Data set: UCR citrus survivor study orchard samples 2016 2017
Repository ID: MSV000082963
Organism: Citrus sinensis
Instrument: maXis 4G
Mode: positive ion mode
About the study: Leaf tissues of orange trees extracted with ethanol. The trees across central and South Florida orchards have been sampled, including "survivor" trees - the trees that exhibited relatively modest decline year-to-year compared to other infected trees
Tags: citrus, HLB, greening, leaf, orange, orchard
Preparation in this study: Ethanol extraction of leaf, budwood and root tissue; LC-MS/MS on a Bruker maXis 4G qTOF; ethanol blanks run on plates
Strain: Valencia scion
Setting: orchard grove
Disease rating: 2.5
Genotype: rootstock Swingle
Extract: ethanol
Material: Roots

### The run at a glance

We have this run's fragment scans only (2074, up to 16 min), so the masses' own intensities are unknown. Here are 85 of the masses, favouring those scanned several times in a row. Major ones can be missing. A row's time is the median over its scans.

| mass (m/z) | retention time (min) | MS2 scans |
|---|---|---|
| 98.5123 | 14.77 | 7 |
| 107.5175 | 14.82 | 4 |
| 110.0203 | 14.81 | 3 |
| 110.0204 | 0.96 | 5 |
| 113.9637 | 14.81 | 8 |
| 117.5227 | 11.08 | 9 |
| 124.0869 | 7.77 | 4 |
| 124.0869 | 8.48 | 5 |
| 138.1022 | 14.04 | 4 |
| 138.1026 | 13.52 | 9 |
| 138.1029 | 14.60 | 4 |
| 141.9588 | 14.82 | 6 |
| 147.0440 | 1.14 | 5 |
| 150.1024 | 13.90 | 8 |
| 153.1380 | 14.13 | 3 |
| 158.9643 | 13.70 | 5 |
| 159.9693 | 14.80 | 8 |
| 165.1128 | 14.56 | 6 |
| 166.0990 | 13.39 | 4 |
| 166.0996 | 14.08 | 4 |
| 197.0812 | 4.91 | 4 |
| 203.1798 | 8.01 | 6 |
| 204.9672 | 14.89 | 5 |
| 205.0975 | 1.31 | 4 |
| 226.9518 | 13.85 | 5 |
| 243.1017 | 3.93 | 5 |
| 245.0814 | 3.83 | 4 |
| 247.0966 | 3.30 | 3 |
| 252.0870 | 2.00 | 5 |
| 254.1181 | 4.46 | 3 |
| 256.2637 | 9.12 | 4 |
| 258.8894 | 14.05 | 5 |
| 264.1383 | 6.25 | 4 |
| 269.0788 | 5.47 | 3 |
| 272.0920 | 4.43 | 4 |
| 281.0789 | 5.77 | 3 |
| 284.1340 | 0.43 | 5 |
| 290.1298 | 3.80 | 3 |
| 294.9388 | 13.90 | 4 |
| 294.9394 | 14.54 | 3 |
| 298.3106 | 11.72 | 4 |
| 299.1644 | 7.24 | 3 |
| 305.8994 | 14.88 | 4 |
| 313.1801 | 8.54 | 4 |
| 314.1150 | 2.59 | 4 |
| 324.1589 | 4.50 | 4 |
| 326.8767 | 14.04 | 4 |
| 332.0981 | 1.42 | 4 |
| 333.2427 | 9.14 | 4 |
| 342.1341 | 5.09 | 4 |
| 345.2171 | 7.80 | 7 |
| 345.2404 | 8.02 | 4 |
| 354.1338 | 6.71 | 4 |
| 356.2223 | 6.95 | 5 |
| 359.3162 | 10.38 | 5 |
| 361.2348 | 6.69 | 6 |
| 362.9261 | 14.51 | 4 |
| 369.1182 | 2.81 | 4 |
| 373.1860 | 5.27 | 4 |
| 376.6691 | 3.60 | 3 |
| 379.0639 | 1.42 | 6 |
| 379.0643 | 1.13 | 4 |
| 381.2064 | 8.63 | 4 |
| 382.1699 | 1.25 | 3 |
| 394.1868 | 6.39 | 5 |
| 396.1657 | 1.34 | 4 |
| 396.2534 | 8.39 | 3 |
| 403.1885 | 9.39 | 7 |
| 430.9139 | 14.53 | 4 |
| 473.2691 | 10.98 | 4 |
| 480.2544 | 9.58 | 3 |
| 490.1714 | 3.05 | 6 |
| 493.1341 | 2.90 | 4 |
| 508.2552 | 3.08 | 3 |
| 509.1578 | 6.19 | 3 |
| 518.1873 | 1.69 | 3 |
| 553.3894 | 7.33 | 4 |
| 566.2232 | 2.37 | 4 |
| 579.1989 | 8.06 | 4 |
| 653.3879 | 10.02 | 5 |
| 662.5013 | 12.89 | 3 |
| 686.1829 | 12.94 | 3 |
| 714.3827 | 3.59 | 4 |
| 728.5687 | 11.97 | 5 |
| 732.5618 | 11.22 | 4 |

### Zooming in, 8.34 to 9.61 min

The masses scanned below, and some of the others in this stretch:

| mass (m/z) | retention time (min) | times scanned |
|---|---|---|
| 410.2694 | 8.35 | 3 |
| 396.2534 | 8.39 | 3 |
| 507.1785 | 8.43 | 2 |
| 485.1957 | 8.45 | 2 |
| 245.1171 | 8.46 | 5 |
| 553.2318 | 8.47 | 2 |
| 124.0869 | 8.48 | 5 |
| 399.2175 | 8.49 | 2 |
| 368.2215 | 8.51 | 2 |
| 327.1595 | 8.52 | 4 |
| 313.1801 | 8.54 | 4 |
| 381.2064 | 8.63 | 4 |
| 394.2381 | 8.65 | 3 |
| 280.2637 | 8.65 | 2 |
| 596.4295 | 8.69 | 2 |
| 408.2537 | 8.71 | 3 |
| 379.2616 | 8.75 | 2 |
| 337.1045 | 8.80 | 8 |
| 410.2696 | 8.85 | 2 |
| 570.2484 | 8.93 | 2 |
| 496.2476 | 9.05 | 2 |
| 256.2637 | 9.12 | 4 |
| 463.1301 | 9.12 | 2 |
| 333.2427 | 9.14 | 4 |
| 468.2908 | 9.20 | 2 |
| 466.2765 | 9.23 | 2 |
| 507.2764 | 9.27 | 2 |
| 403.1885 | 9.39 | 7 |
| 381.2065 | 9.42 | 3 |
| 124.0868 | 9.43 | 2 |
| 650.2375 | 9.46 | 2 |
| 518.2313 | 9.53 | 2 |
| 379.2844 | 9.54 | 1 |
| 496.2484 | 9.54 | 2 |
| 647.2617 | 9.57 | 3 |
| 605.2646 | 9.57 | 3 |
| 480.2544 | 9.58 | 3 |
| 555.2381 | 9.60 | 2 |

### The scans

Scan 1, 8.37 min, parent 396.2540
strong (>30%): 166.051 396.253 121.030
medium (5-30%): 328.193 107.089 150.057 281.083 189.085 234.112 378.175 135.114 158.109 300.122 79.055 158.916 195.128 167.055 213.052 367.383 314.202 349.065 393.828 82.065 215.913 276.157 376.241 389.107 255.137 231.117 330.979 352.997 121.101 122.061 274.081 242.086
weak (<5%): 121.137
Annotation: Tentative composition C25H34NO3+. This scan alone may not settle the call.
Fragment ions:
- 396.253 precursor
- 328.193 C20H26NO3+ (C5H8 lost)
- 255.137 C17H19O2+ (C8H15NO lost)
- 234.112 C13H16NO3+ (C12H18 lost)
- 166.051 C8H8NO3+
- 150.057 C8H8NO2+
- 122.061 C7H8NO+
- 121.101 C9H13+
- 121.030 C7H5O2+
- 82.065 C5H8N+
- 79.055 C6H7+

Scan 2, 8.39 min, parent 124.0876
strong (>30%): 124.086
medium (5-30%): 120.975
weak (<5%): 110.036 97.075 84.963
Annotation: Tentative composition C6H10N3+. This scan alone may not settle the call.

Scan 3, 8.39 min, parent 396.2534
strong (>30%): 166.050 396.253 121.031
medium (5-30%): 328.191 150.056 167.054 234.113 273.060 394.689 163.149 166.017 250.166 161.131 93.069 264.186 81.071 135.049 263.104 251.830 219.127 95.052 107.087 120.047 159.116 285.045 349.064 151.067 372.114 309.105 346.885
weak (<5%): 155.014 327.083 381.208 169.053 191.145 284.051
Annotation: Tentative composition C25H34NO3+. This scan alone may not settle the call.
Fragment ions:
- 396.253 precursor
- 328.191 C20H26NO3+ (C5H8 lost)
- 234.113 C13H16NO3+ (C12H18 lost)
- 191.145 C13H19O+
- 166.050 C8H8NO3+
- 163.149 C12H19+
- 159.116 C12H15+
- 150.056 C8H8NO2+
- 107.087 C8H11+
- 93.069 C7H9+
- 81.071 C6H9+

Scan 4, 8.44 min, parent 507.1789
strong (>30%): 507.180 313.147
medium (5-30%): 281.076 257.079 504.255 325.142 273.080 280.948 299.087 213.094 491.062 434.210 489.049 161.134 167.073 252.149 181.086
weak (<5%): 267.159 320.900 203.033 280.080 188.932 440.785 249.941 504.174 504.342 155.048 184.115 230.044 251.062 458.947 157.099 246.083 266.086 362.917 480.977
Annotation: Tentative composition C30H28NaO6+. This scan alone may not settle the call.

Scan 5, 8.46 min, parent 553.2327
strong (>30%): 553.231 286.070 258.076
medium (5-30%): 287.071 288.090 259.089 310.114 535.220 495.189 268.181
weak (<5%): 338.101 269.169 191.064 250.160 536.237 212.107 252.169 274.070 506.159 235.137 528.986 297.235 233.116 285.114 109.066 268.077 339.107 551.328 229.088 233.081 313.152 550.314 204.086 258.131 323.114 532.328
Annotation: Precursor loses H2O to 535.220. Fragments with one fitting formula: 109.066 C7H9O+.

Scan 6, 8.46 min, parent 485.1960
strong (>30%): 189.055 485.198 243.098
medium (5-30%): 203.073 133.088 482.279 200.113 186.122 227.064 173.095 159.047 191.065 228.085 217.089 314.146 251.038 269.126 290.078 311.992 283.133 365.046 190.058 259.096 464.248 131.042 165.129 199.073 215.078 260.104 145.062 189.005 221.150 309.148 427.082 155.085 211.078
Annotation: Composition C30H29O6+; not identified further. This scan alone may not settle the call. Much of the strong signal is not assigned to this ion.

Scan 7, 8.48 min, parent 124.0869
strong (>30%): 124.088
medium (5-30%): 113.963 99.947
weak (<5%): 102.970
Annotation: Tentative composition C6H10N3+.

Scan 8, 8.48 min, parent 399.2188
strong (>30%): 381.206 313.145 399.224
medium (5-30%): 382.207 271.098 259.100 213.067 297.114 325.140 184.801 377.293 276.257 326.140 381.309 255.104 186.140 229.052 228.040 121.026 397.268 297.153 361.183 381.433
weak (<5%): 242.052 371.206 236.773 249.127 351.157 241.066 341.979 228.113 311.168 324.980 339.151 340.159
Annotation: Composition C24H31O5+; not identified further. This scan alone may not settle the call.
Fragment ions:
- 381.206 C24H29O4+ (H2O lost)
- 351.157 C22H23O4+
- 313.145 C19H21O4+ (C5H10O lost)
- 297.114 C18H17O4+ (C6H14O lost)
- 271.098 C16H15O4+ (C8H16O lost)
- 255.104 C16H15O3+ (C8H16O2 lost)
- 249.127 C18H17O+ (C6H14O4 lost)

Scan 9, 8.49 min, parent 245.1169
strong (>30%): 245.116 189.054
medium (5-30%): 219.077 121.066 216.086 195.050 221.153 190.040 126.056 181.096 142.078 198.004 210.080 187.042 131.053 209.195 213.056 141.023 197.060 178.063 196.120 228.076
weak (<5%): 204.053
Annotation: Tentatively Osthole, COc1ccc2ccc(=O)oc2c1CC=C(C)C or a related isomer (C15H16O3, [M+H]+).

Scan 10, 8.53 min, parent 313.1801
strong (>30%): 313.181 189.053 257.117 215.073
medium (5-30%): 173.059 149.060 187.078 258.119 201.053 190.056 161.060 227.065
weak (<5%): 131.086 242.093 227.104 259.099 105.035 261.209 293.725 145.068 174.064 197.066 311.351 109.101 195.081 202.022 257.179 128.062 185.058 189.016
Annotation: Composition C20H25O3+; not identified further. This scan alone may not settle the call.
Fragment ions:
- 313.181 precursor
- 257.117 C16H17O3+ (C4H8 lost)
- 215.073 C13H11O3+ (C7H14 lost)
- 195.081 C14H11O+ (C6H14O2 lost)
- 173.059 C11H9O2+ (C9H16O lost)
- 161.060 C10H9O2+ (C10H16O lost)
- 149.060 C9H9O2+ (C11H16O lost)
- 131.086 C10H11+ (C10H14O3 lost)
- 109.101 C8H13+
- 105.035 C7H5O+

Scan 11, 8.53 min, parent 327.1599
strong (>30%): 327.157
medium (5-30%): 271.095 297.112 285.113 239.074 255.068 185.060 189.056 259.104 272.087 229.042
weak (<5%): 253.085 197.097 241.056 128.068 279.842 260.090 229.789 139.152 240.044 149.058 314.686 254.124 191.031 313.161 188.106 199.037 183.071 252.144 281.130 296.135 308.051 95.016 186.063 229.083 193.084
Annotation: Tentative composition C20H23O4+.

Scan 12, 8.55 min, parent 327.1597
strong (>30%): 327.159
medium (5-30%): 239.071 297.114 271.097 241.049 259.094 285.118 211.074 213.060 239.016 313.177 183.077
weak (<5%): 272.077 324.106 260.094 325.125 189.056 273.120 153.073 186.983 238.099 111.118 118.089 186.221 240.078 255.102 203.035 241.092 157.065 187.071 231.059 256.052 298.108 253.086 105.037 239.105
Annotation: Likely formula C20H22O4 ([M+H]+, ion C20H23O4+).
Possible structures for C20H22O4 [M+H]+ (probability):
- Dentatin, C=CC(C)(C)c1c2c(c(OC)c3ccc(=O)oc13)C=CC(C)(C)O2 0.32
- COc1cc(C=Cc2cc(O)c(CC=C(C)C)c(O)c2)ccc1O 0.13
- COc1c(O)cc(C=Cc2cc(O)cc(O)c2)cc1CC=C(C)C 0.04
- not listed 0.51
Fragment ions:
- 327.159 precursor
- 297.114 C18H17O4+ (C2H6 lost)
- 271.097 C16H15O4+ (C4H8 lost)
- 255.102 C16H15O3+ (C4H8O lost)
- 253.086 C16H13O3+ (C4H10O lost)
- 241.049 C14H9O4+ (C6H14 lost)
- 239.105 C16H15O2+ (C4H8O2 lost)
- 239.071 C15H11O3+ (C5H12O lost)
- 211.074 C14H11O2+ (C6H12O2 lost)
- 203.035 C11H7O4+ (C9H16 lost)
- 189.056 C11H9O3+ (C9H14O lost)
- 157.065 C11H9O+ (C9H14O3 lost)
- 111.118 C8H15+

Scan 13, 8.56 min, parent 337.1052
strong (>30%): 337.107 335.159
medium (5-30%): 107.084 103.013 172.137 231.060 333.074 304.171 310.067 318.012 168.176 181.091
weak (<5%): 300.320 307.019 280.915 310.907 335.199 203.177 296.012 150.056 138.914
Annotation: Tentative composition C18H18NaO5+. This scan alone may not settle the call.

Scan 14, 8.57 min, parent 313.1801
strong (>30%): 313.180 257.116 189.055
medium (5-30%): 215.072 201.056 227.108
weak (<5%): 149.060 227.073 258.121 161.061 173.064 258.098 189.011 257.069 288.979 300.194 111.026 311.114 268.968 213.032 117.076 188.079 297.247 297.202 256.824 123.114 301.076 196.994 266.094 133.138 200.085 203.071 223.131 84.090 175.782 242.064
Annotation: Likely formula C20H24O3 ([M+H]+, ion C20H25O3+).
Fragment ions:
- 313.180 precursor
- 257.116 C16H17O3+ (C4H8 lost)
- 227.108 C15H15O2+ (C5H10O lost)
- 215.072 C13H11O3+ (C7H14 lost)
- 203.071 C12H11O3+ (C8H14 lost)
- 201.056 C12H9O3+ (C8H16 lost)
- 189.055 C11H9O3+ (C9H16 lost)
- 161.061 C10H9O2+ (C10H16O lost)
- 149.060 C9H9O2+ (C11H16O lost)

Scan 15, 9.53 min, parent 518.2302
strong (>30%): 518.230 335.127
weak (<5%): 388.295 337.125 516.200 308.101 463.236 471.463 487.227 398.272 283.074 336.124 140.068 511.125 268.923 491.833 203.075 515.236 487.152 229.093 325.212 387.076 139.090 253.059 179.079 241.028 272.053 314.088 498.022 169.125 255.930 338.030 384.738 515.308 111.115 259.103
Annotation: Tentative composition C32H33NNaO4+. Another ion of the same compound would help confirm this.
Fragment ions:
- 518.230 precursor
- 337.125 C24H17O2+ (C8H16NNaO2 lost)
- 140.068 C5H11NNaO2+

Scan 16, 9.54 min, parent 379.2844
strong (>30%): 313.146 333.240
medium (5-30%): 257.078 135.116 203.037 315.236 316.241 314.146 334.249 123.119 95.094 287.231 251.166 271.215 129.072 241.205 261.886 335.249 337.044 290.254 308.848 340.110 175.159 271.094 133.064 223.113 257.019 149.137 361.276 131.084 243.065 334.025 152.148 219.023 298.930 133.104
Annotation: Tentative composition C23H39O4+. This scan alone may not settle the call. Much of the strong signal is not assigned to this ion.

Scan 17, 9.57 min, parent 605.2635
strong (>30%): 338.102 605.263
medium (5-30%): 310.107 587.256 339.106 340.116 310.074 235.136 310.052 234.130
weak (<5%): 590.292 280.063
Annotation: Precursor loses H2O to 587.256. Tentative formulas, best first: C37H37N2O6+ 0.19.

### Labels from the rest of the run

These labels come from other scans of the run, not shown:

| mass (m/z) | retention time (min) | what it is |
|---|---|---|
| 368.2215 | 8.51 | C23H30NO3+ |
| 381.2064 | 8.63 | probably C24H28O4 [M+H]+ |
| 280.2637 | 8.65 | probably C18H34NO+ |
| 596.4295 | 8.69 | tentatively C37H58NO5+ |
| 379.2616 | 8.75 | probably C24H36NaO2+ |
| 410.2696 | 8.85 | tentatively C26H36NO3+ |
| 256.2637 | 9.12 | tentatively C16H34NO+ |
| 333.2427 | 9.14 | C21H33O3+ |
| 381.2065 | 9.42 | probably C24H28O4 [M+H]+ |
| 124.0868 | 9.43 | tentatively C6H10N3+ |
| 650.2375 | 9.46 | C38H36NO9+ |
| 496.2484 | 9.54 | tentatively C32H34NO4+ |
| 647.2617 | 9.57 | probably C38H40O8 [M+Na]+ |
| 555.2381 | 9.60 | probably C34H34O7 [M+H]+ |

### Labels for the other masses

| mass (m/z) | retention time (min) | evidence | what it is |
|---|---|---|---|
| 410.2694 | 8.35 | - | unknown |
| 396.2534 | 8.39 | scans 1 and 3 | tentatively C25H34NO3+ |
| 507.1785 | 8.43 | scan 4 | tentatively C30H28NaO6+ |
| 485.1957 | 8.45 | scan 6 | probably C30H29O6+ (the spectrum may be mixed) |
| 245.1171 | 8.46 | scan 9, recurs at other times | tentatively Osthole or an isomer, C15H16O3 [M+H]+ (perhaps background, or a peak's tail) |
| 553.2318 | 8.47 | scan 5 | unknown |
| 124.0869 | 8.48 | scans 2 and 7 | tentatively C6H10N3+ |
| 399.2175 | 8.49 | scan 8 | probably C24H31O5+ |
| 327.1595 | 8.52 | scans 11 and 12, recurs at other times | probably C20H22O4 [M+H]+ (perhaps background, or a peak's tail) |
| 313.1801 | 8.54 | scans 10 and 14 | probably C20H24O3 [M+H]+ |
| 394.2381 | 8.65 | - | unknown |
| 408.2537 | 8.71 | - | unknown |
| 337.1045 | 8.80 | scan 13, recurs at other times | tentatively C18H18NaO5+ (perhaps background, or a peak's tail) |
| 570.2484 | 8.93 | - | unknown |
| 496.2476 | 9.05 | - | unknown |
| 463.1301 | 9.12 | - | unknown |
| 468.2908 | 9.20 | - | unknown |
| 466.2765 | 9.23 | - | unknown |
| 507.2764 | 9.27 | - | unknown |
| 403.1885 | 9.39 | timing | probably [M+Na]+ of the molecule that gives 381.2065 (C24H28O4) |
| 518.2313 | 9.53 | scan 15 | tentatively C32H33NNaO4+ |
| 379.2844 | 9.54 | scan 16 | tentatively C23H39O4+ (the spectrum may be mixed) |
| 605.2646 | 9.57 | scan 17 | unknown |
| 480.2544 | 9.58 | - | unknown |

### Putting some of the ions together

- At 9.42 min, 2 masses probably come from one molecule, C24H28O4: 381.2065 [M+H]+ and 403.1885 [M+Na]+.